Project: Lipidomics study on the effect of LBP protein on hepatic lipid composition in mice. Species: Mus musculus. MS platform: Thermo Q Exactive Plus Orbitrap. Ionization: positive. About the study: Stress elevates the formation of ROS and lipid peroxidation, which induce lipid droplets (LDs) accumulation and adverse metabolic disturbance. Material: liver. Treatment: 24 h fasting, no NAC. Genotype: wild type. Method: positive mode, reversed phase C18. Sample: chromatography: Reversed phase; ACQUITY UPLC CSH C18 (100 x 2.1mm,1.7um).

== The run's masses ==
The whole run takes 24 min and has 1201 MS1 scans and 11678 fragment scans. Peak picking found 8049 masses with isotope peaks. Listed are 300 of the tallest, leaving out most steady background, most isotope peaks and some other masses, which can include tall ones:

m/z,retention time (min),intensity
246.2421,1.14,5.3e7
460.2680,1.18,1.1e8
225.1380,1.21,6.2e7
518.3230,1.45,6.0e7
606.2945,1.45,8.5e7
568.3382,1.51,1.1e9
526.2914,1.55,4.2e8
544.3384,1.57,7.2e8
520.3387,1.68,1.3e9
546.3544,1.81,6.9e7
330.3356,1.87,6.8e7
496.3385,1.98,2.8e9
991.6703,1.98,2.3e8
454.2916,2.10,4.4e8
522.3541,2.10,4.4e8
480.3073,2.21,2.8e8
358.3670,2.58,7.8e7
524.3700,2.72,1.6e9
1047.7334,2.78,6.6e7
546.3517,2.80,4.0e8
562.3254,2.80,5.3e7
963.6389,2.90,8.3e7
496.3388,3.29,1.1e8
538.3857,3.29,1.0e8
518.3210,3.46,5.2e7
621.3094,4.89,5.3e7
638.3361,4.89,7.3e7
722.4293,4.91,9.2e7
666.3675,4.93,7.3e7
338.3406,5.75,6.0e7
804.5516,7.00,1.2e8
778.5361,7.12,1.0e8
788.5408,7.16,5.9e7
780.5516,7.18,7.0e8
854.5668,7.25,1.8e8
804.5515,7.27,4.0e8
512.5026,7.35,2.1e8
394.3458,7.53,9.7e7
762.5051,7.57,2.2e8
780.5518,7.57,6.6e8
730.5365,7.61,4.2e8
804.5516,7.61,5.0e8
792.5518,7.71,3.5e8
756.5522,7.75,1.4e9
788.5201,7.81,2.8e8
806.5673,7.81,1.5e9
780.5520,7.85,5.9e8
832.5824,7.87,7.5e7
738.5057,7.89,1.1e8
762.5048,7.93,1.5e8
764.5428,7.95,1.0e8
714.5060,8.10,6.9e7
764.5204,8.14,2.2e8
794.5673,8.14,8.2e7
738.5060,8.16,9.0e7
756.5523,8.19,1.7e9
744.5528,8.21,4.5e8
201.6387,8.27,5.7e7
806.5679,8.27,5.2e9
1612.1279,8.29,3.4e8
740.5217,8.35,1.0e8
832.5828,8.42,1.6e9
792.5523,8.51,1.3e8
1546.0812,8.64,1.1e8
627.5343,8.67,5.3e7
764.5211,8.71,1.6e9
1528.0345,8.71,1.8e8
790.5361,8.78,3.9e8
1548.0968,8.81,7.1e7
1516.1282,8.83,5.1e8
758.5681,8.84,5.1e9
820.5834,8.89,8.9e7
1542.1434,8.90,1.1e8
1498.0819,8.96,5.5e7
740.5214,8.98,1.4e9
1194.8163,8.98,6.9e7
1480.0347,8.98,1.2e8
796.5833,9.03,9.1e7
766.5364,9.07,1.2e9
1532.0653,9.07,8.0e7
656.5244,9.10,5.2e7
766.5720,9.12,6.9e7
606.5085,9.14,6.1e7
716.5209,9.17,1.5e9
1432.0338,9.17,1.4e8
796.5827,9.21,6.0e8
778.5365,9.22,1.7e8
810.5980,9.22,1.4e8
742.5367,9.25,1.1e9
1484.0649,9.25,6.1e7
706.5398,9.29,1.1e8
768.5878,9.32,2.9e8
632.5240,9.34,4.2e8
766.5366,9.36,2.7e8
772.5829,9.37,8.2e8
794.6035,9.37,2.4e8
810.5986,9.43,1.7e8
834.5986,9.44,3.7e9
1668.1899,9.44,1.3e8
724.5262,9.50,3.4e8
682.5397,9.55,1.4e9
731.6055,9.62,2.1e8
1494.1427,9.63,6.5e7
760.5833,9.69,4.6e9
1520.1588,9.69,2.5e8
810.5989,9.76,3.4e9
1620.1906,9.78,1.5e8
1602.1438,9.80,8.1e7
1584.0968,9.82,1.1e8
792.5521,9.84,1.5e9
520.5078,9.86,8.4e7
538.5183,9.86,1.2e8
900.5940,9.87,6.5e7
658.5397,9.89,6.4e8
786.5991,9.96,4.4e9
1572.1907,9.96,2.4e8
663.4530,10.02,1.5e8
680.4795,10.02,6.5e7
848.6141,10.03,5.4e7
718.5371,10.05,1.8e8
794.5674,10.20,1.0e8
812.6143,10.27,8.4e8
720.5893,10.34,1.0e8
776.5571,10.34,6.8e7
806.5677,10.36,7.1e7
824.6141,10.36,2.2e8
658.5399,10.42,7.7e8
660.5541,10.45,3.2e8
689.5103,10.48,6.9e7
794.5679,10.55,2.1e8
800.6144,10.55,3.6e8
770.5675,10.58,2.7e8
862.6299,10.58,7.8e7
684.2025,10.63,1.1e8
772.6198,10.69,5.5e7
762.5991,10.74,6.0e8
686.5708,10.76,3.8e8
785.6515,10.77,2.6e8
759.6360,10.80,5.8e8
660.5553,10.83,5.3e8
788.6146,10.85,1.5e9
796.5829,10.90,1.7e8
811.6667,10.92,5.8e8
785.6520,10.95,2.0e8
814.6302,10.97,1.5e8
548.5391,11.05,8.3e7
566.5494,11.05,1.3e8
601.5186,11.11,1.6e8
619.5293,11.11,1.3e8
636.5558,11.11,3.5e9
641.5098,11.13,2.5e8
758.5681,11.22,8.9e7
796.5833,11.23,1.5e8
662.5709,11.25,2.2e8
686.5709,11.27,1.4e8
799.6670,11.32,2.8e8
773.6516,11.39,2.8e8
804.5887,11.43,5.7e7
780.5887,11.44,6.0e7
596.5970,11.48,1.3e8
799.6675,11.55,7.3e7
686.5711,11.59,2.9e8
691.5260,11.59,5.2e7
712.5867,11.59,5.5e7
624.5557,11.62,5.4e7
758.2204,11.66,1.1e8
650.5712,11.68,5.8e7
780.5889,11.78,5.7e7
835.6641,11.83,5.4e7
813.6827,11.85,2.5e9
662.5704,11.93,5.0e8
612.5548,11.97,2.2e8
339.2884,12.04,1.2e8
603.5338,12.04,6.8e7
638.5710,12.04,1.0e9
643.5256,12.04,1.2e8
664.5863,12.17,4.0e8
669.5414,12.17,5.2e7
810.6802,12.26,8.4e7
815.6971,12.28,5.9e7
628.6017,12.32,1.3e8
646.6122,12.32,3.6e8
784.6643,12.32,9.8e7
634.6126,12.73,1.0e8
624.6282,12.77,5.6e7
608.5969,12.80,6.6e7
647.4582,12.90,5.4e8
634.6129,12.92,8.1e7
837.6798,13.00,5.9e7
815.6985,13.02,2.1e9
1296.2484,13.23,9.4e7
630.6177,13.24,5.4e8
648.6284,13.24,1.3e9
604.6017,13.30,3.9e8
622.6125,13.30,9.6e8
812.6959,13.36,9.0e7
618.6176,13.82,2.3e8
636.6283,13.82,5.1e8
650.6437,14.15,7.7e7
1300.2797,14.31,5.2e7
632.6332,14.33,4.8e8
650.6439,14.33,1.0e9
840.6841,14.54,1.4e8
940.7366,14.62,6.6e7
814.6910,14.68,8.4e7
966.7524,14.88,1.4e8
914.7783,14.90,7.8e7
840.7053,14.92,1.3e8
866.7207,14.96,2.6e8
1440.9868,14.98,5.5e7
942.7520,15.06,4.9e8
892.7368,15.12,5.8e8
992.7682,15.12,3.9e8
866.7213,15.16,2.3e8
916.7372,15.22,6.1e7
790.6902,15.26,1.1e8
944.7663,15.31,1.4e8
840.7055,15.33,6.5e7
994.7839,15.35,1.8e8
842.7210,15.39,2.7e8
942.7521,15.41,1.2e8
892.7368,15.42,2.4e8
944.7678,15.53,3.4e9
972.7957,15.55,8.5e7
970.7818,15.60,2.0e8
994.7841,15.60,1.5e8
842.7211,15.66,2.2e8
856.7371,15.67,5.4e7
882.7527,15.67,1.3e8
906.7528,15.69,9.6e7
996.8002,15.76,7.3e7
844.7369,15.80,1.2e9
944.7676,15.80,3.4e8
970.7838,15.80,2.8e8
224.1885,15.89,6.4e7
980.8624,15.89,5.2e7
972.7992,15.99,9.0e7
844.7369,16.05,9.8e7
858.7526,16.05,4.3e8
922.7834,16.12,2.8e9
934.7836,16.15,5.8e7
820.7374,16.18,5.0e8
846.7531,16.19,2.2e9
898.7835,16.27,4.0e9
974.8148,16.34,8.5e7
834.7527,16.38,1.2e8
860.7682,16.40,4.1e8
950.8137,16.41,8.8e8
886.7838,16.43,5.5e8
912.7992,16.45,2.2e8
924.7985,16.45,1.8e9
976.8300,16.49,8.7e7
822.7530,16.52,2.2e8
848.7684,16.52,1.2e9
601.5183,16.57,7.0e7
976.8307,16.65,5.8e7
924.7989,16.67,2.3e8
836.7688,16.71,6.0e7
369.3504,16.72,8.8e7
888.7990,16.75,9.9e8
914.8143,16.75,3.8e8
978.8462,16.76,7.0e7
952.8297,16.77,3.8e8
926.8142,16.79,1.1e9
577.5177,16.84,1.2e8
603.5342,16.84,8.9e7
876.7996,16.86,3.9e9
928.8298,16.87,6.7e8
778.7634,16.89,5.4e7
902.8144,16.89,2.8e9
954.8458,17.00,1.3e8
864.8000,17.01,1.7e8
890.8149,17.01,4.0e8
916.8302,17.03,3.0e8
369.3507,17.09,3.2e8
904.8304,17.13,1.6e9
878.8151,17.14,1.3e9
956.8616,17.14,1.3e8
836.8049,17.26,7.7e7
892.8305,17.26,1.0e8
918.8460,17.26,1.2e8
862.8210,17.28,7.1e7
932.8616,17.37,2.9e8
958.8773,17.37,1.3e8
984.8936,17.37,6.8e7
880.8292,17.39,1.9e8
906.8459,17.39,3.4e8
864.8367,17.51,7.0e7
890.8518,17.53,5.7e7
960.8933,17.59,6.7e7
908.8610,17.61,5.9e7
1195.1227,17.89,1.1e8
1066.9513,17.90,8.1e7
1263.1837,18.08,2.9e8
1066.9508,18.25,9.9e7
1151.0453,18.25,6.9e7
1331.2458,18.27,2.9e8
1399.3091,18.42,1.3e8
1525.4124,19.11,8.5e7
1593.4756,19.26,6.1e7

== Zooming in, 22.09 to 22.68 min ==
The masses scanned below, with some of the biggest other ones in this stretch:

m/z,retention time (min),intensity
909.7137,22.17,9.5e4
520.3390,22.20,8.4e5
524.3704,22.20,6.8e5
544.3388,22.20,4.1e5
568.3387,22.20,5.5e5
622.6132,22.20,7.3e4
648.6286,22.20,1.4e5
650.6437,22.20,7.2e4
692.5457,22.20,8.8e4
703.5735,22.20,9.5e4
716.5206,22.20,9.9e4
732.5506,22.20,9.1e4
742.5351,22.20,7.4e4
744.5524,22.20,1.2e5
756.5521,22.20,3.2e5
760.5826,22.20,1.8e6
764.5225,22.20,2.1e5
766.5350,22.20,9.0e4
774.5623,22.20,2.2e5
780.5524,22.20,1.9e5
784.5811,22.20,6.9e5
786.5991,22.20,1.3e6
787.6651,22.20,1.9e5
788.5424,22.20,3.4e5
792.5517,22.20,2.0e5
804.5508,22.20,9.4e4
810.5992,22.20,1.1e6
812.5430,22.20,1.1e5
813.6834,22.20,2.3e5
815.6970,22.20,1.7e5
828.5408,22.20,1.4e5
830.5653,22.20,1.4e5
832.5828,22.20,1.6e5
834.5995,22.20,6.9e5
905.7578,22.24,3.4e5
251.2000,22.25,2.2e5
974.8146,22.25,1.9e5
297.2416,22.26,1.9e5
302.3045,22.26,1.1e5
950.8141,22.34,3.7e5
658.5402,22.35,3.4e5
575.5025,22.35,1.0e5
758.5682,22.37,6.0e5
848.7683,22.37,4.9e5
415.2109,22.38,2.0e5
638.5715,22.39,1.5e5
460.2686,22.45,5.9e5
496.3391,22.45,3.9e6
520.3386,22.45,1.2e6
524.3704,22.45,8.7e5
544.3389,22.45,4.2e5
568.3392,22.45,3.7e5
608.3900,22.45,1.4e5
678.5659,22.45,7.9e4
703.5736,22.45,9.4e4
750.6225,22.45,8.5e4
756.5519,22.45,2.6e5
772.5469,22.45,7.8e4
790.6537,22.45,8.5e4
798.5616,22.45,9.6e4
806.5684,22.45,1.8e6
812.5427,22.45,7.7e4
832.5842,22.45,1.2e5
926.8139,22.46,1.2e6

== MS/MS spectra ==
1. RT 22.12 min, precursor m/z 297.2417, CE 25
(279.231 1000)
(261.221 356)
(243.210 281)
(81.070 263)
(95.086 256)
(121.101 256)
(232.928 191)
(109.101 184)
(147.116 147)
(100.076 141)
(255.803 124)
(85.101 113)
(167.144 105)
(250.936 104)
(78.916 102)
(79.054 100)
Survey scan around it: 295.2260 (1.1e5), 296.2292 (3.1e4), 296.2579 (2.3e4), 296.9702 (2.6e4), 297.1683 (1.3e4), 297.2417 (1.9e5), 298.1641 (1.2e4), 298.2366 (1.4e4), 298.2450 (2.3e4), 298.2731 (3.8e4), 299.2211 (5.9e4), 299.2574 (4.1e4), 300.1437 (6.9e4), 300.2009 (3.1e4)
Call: Composition C18H33O3+; not identified further.
Peak formulas, by exact mass: m/z 79.054 C6H7+; m/z 81.070 C6H9+; m/z 85.101 C6H13+; m/z 95.086 C7H11+; m/z 109.101 C8H13+; m/z 121.101 C9H13+; m/z 147.116 C11H15+; m/z 167.144 C11H19O+; m/z 243.210 C18H27+ (loss of 3 H2O); m/z 261.221 C18H29O+ (loss of 2 H2O); m/z 279.231 C18H31O2+ (loss of H2O)

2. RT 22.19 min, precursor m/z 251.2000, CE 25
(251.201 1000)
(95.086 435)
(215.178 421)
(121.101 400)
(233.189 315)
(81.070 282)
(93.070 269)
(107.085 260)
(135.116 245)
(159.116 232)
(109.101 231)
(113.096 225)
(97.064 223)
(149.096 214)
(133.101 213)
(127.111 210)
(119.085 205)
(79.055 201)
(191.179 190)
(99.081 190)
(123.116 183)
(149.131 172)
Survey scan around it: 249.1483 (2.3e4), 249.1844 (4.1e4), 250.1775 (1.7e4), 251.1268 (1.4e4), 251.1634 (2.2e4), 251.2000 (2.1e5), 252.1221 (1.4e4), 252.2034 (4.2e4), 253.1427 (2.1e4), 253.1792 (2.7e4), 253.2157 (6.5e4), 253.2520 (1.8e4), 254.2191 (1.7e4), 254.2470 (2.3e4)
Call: Composition C16H27O2+; not identified further.
Peak formulas, by exact mass: m/z 79.055 C6H7+; m/z 81.070 C6H9+; m/z 93.070 C7H9+; m/z 95.086 C7H11+; m/z 97.064 C6H9O+; m/z 99.081 C6H11O+; m/z 107.085 C8H11+; m/z 109.101 C8H13+; m/z 113.096 C7H13O+; m/z 119.085 C9H11+; m/z 121.101 C9H13+; m/z 127.111 C8H15O+; m/z 133.101 C10H13+; m/z 135.116 C10H15+; m/z 149.096 C10H13O+; m/z 191.179 C14H23+ (loss of C2H4O2); m/z 251.201 precursor

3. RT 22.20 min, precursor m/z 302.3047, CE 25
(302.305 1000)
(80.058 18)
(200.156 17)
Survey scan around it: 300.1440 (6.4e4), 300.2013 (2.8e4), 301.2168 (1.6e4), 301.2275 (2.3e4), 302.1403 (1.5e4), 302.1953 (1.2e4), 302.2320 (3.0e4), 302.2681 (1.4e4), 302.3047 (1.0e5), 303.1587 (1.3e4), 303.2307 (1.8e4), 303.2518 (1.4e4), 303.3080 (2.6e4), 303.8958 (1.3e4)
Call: Composition C18H40NO2+; not identified further. A better scan would help confirm this.

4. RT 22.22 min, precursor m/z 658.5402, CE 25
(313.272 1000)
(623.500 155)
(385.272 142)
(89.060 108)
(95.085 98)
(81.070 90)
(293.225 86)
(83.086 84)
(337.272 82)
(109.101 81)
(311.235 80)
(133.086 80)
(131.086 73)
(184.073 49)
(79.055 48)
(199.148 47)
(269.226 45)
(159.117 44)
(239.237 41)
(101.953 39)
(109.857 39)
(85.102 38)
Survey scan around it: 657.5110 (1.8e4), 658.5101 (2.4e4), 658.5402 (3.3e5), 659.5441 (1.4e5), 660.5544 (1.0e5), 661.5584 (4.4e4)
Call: DG 16:0_22:6, C41H68O5, [M+NH4]+; diacylglycerol by its class-specific fragments. Double-bond positions are not determined.
Peak formulas, by exact mass: m/z 79.055 C6H7+; m/z 81.070 C6H9+; m/z 83.086 C6H11+; m/z 95.085 C7H11+; m/z 109.101 C8H13+; m/z 131.086 C10H11+; m/z 159.117 C12H15+; m/z 199.148 C15H19+; m/z 239.237 C16H31O+; m/z 269.226 C20H29+

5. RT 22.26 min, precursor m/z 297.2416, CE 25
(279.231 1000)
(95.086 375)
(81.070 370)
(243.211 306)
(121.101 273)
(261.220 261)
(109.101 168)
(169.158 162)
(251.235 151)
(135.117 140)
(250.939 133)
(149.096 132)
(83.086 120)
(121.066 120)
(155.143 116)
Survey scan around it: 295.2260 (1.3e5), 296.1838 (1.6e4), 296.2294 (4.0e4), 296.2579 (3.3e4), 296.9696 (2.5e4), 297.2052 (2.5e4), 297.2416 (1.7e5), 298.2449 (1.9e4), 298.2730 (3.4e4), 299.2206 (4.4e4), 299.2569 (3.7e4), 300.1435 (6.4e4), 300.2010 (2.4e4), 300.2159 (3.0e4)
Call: Composition C18H33O3+; not identified further.
Peak formulas, by exact mass: m/z 81.070 C6H9+; m/z 83.086 C6H11+; m/z 95.086 C7H11+; m/z 109.101 C8H13+; m/z 121.066 C8H9O+; m/z 121.101 C9H13+; m/z 135.117 C10H15+; m/z 149.096 C10H13O+; m/z 155.143 C10H19O+; m/z 169.158 C11H21O+; m/z 243.211 C18H27+ (loss of 3 H2O); m/z 279.231 C18H31O2+ (loss of H2O)

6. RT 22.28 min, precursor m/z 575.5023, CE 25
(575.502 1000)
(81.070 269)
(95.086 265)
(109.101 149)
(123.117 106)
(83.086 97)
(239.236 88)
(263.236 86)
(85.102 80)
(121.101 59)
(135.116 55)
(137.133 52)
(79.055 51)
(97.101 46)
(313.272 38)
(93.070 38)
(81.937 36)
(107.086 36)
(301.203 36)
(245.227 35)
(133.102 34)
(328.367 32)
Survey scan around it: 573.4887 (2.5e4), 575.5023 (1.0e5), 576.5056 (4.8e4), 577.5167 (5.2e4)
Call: Ion formula probably C37H67O4+. The call may need more than this one scan.
Peak formulas, by exact mass: m/z 79.055 C6H7+; m/z 81.070 C6H9+; m/z 83.086 C6H11+; m/z 85.102 C6H13+; m/z 93.070 C7H9+; m/z 95.086 C7H11+; m/z 97.101 C7H13+; m/z 107.086 C8H11+; m/z 109.101 C8H13+; m/z 121.101 C9H13+; m/z 123.117 C9H15+; m/z 133.102 C10H13+; m/z 137.133 C10H17+; m/z 245.227 C18H29+; m/z 575.502 precursor

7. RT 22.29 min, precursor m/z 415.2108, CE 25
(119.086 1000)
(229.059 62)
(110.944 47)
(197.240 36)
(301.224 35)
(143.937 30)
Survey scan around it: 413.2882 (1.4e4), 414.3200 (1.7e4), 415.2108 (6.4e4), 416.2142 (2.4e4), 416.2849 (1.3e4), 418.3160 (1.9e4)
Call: Ion formula probably C24H31O6+.
Peak formulas, by exact mass: m/z 119.086 C9H11+
Ranked candidates for C24H30O6 [M+H]+: Dimethyldibenzylidene sorbitol, Cc1ccc(C2OC3COC(c4ccc(C)c(C)c4)OC3C(C(O)CO)O2)cc1C: 0.16; CCc1ccc(C2OC3COC(c4ccc(CC)cc4)OC3C(C(O)CO)O2)cc1: 0.06; none of these: 0.78

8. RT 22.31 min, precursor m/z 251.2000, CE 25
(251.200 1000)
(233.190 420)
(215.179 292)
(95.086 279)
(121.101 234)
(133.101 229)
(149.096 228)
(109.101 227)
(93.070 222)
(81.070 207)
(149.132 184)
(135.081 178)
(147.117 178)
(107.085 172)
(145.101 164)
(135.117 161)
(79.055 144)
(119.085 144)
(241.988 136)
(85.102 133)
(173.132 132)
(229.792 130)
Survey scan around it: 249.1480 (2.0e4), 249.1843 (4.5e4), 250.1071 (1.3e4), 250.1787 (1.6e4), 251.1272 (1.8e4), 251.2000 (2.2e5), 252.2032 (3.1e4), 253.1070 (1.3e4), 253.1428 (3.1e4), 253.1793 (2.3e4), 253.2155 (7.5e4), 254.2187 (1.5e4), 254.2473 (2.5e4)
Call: Composition C16H27O2+; not identified further.
Peak formulas, by exact mass: m/z 79.055 C6H7+; m/z 81.070 C6H9+; m/z 85.102 C6H13+; m/z 93.070 C7H9+; m/z 95.086 C7H11+; m/z 107.085 C8H11+; m/z 109.101 C8H13+; m/z 119.085 C9H11+; m/z 121.101 C9H13+; m/z 133.101 C10H13+; m/z 135.081 C9H11O+; m/z 135.117 C10H15+; m/z 147.117 C11H15+; m/z 149.096 C10H13O+; m/z 149.132 C11H17+; m/z 173.132 C13H17+; m/z 215.179 C16H23+ (loss of 2 H2O); m/z 233.190 C16H25O+ (loss of H2O); m/z 251.200 precursor

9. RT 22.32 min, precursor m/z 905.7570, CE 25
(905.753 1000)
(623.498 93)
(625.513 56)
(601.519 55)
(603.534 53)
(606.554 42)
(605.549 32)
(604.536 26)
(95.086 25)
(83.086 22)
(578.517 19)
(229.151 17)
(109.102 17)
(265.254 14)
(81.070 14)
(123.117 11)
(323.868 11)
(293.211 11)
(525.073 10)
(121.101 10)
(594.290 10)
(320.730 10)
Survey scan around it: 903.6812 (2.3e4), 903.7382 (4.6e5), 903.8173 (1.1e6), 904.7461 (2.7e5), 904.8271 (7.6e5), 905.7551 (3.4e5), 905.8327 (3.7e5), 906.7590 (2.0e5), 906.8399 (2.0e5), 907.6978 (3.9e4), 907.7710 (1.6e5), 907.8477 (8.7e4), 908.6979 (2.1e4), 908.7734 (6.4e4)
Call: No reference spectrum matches. No confident formula. Fragments with one fitting formula: 123.117 C9H15+, 121.101 C9H13+, 109.102 C8H13+, 95.086 C7H11+, 83.086 C6H11+, 81.070 C6H9+. The spectrum may be mixed.

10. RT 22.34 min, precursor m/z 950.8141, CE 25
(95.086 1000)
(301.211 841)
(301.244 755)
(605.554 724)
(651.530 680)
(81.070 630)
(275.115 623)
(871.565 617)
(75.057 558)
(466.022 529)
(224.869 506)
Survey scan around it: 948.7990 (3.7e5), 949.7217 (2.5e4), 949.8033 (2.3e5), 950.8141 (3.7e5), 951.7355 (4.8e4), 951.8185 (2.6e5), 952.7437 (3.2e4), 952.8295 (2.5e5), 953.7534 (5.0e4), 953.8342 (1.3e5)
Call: Ion formula probably C61H108NO6+.

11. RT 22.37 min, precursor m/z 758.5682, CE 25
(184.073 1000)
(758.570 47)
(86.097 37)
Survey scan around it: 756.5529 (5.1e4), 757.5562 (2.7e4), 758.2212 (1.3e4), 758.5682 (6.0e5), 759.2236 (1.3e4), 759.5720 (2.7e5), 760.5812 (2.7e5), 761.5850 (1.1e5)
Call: Lipid PC 34:2 (C42H80NO8P, [M+H]+); chains and positions are not fixed.
Peak formulas, by exact mass: m/z 184.073 C5H15NO4P+; m/z 758.570 precursor

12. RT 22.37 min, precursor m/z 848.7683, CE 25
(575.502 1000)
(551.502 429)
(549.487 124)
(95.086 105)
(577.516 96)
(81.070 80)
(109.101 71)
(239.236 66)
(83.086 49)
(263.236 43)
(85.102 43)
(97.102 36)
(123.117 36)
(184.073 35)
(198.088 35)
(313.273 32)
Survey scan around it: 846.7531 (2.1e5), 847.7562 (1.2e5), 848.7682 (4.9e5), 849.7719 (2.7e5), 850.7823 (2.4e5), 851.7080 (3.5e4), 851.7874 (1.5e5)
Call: Lipid: TG 50:2 (C53H98O6, [M+NH4]+).
Peak formulas, by exact mass: m/z 81.070 C6H9+; m/z 83.086 C6H11+; m/z 85.102 C6H13+; m/z 95.086 C7H11+; m/z 109.101 C8H13+; m/z 239.236 C16H31O+; m/z 549.487 C35H65O4+; m/z 551.502 C35H67O4+; m/z 575.502 C37H67O4+

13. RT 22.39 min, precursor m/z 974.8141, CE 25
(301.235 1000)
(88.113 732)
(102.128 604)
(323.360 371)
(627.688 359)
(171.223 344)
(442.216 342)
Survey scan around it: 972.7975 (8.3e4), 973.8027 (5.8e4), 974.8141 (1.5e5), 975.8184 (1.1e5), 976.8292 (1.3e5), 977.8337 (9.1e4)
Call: Ion formula probably C63H108NO6+.

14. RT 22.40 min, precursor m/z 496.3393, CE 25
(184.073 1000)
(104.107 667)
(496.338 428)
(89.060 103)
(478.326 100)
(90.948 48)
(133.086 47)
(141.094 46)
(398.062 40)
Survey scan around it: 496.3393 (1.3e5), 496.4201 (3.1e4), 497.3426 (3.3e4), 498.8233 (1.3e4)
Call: LPC 16:0, C24H50NO7P, [M+H]+; lysophosphatidylcholine by its class-specific fragments.
Peak formulas, by exact mass: m/z 104.107 C5H14NO+; m/z 184.073 C5H15NO4P+; m/z 496.338 precursor

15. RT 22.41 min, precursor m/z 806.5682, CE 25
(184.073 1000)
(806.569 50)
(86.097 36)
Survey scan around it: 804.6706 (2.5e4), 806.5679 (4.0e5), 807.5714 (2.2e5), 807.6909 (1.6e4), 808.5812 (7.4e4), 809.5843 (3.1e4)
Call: Lipid PC 38:6 (C46H80NO8P, [M+H]+); chains and positions are not fixed.
Peak formulas, by exact mass: m/z 184.073 C5H15NO4P+; m/z 806.569 precursor

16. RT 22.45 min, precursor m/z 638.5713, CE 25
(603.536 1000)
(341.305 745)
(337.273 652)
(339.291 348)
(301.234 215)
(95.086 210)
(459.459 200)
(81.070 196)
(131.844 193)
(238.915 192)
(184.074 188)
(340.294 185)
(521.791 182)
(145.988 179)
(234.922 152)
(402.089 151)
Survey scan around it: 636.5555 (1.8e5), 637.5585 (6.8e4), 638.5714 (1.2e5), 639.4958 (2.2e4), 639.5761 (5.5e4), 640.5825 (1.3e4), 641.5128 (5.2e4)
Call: [M+NH4]+ of DG 36:2, C39H72O5 (rule-based lipid annotation).
Peak formulas, by exact mass: m/z 81.070 C6H9+; m/z 95.086 C7H11+; m/z 339.291 C21H39O3+; m/z 341.305 C21H41O3+; m/z 459.459 C32H59O+; m/z 603.536 C39H71O4+ (loss of H2O + NH3)

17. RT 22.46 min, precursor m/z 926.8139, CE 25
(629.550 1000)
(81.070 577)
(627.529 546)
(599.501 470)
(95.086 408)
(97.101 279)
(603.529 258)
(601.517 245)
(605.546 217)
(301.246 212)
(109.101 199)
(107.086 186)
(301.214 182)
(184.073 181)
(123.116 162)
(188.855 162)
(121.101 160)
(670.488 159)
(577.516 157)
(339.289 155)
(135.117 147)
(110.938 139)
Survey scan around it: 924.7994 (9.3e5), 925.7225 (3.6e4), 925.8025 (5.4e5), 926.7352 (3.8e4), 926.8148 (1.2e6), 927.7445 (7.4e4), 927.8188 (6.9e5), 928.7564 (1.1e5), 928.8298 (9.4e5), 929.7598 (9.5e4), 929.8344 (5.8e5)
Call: Level 3: TG 56:5 | C59H104O6 | [M+NH4]+.
Peak formulas, by exact mass: m/z 81.070 C6H9+; m/z 95.086 C7H11+; m/z 97.101 C7H13+; m/z 107.086 C8H11+; m/z 109.101 C8H13+; m/z 121.101 C9H13+; m/z 123.116 C9H15+; m/z 135.117 C10H15+; m/z 339.289 C21H39O3+; m/z 629.550 C41H73O4+

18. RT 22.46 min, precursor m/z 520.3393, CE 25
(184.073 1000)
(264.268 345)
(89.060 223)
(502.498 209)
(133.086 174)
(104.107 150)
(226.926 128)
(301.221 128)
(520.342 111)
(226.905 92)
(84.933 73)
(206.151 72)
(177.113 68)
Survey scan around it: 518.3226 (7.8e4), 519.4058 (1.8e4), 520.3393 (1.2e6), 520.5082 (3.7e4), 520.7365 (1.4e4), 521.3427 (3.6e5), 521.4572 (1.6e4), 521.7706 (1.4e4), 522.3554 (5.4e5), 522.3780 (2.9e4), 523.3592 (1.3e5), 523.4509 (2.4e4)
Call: lysophosphatidylcholine; LPC 18:2; C26H50NO7P; [M+H]+.
Peak formulas, by exact mass: m/z 104.107 C5H14NO+; m/z 184.073 C5H15NO4P+; m/z 264.268 C18H34N+; m/z 520.342 precursor

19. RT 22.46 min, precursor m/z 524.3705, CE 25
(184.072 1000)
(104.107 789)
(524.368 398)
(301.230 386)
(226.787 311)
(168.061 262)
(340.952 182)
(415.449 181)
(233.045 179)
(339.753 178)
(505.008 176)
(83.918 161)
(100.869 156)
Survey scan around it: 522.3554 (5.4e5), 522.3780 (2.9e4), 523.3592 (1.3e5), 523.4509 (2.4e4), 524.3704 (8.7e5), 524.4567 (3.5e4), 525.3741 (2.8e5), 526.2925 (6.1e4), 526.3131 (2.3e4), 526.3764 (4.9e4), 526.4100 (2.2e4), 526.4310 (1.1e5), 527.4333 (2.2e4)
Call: Level 3: LPC 18:0 | C26H54NO7P | [M+H]+.
Peak formulas, by exact mass: m/z 104.107 C5H14NO+; m/z 524.368 precursor

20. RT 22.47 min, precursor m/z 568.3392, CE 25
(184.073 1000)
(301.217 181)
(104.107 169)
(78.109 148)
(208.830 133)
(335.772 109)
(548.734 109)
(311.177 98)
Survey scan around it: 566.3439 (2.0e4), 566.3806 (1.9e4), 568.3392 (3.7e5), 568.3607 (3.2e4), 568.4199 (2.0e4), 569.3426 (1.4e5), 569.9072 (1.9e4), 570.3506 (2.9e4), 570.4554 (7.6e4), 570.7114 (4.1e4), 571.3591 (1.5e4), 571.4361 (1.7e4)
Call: lysophosphatidylcholine; LPC 22:6; C30H50NO7P; [M+H]+.
Peak formulas, by exact mass: m/z 104.107 C5H14NO+; m/z 184.073 C5H15NO4P+; m/z 301.217 C20H29O2+; m/z 311.177 C17H28O3P+

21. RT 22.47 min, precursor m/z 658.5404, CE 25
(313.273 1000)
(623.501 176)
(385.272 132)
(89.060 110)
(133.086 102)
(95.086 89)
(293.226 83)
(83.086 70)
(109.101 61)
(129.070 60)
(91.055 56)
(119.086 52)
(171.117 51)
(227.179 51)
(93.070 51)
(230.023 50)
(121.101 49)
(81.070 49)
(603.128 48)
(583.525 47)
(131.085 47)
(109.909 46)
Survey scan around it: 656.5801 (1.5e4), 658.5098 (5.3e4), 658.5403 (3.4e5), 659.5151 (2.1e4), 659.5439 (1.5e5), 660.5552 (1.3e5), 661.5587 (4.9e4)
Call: The fragments point to diacylglycerol: DG 16:0_22:6, C41H68O5, [M+NH4]+.
Peak formulas, by exact mass: m/z 81.070 C6H9+; m/z 83.086 C6H11+; m/z 91.055 C7H7+; m/z 93.070 C7H9+; m/z 95.086 C7H11+; m/z 109.101 C8H13+; m/z 119.086 C9H11+; m/z 121.101 C9H13+; m/z 129.070 C10H9+; m/z 131.085 C10H11+; m/z 171.117 C13H15+; m/z 227.179 C17H23+; m/z 293.226 C22H29+; m/z 313.273 C19H37O3+

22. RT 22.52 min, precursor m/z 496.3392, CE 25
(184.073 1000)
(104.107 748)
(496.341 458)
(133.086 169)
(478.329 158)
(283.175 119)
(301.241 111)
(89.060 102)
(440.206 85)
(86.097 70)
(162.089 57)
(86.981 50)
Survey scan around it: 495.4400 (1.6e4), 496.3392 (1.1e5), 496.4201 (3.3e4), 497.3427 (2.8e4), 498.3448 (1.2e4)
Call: LPC 16:0, C24H50NO7P, [M+H]+; lysophosphatidylcholine by its class-specific fragments.
Peak formulas, by exact mass: m/z 86.097 C5H12N+; m/z 104.107 C5H14NO+; m/z 184.073 C5H15NO4P+; m/z 478.329 C24H49NO6P+ (loss of H2O); m/z 496.341 precursor

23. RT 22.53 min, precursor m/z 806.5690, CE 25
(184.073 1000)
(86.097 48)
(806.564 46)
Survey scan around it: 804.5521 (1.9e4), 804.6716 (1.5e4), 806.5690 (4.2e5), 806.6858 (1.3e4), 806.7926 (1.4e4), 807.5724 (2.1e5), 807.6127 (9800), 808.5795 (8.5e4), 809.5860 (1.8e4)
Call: Lipid PC 38:6 (C46H80NO8P, [M+H]+); chains and positions are not fixed.
Peak formulas, by exact mass: m/z 86.097 C5H12N+; m/z 184.073 C5H15NO4P+; m/z 806.564 precursor

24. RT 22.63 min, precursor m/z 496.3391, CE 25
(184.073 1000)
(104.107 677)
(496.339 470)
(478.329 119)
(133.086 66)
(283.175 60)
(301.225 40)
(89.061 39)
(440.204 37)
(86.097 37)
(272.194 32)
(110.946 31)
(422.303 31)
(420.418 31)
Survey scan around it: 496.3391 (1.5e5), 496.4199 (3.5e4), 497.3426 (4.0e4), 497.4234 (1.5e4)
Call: Lipid: LPC 16:0 (C24H50NO7P, [M+H]+). Branching and the place of the chain on the backbone are not determined.
Peak formulas, by exact mass: m/z 104.107 C5H14NO+; m/z 184.073 C5H15NO4P+; m/z 478.329 C24H49NO6P+ (loss of H2O); m/z 496.339 precursor

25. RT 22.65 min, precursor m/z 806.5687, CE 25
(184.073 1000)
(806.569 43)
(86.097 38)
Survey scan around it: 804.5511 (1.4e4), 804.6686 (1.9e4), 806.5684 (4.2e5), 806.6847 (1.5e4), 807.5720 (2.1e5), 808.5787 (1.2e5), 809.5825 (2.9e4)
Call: Lipid PC 38:6 (C46H80NO8P, [M+H]+); chains and positions are not fixed.
Peak formulas, by exact mass: m/z 184.073 C5H15NO4P+; m/z 806.569 precursor

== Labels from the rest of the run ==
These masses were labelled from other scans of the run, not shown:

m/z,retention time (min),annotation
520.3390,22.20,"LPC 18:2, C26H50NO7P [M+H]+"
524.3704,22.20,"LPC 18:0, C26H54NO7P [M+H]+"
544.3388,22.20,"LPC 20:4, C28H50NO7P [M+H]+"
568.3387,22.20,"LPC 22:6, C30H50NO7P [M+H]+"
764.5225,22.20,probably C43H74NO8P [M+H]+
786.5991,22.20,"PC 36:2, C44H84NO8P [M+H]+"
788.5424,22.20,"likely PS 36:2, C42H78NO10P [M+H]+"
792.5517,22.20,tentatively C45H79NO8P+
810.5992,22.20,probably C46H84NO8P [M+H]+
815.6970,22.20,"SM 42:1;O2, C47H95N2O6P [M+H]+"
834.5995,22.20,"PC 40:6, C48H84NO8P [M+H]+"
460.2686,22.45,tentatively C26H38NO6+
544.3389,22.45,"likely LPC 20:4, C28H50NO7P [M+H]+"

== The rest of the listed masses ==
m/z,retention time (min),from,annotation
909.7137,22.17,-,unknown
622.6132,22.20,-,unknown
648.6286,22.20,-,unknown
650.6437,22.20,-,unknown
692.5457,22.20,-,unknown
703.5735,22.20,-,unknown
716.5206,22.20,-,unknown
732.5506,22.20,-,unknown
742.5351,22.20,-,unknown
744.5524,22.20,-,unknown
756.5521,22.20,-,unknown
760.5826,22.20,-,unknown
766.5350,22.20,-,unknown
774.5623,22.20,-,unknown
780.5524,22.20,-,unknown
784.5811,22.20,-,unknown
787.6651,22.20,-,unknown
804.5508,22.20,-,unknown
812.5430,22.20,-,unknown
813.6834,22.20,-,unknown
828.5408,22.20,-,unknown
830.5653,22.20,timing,probably [M+2Na-H]+ of the molecule that gives 786.5991 (PC 36:2)
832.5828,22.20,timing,probably [M+Na]+ of the molecule that gives 810.5992 (C46H84NO8P)
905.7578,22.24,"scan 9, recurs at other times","unknown (perhaps background, or a peak's tail)"
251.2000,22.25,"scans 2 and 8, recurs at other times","C16H27O2+ (perhaps background, or a peak's tail)"
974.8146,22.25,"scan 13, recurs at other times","tentatively C63H108NO6+ (perhaps background, or a peak's tail)"
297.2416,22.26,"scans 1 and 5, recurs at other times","C18H33O3+ (perhaps background, or a peak's tail)"
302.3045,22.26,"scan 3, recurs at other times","probably C18H40NO2+ (perhaps background, or a peak's tail)"
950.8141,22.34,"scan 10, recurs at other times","tentatively C61H108NO6+ (perhaps background, or a peak's tail)"
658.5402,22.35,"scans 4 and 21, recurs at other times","DG 16:0_22:6, C41H68O5 [M+NH4]+ (perhaps background, or a peak's tail)"
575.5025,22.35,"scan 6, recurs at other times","tentatively C37H67O4+ (perhaps background, or a peak's tail)"
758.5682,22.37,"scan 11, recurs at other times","PC 34:2, C42H80NO8P [M+H]+ (perhaps background, or a peak's tail)"
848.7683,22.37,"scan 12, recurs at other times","TG 50:2, C53H98O6 [M+NH4]+ (perhaps background, or a peak's tail)"
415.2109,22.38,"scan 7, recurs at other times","tentatively C24H31O6+ (perhaps background, or a peak's tail)"
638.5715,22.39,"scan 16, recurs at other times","DG 36:2, C39H72O5 [M+NH4]+ (perhaps background, or a peak's tail)"
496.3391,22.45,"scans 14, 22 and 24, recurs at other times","LPC 16:0, C24H50NO7P [M+H]+ (perhaps background, or a peak's tail)"
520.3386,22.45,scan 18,"LPC 18:2, C26H50NO7P [M+H]+"
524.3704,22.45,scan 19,"LPC 18:0, C26H54NO7P [M+H]+"
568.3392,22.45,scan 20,"LPC 22:6, C30H50NO7P [M+H]+"
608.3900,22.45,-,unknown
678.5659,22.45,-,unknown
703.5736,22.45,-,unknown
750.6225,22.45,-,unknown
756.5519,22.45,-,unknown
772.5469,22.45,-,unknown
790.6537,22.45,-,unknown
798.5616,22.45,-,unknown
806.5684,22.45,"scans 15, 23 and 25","PC 38:6, C46H80NO8P [M+H]+"
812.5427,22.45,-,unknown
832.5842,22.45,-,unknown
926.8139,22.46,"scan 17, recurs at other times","TG 56:5, C59H104O6 [M+NH4]+ (perhaps background, or a peak's tail)"

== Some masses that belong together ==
- At 22.20 min, 2 masses probably come from one molecule, PC 36:2 (C44H84NO8P): 786.5991 [M+H]+ and 830.5653 [M+2Na-H]+.
- At 22.20 min, 2 masses probably come from one molecule, C46H84NO8P: 810.5992 [M+H]+ and 832.5828 [M+Na]+.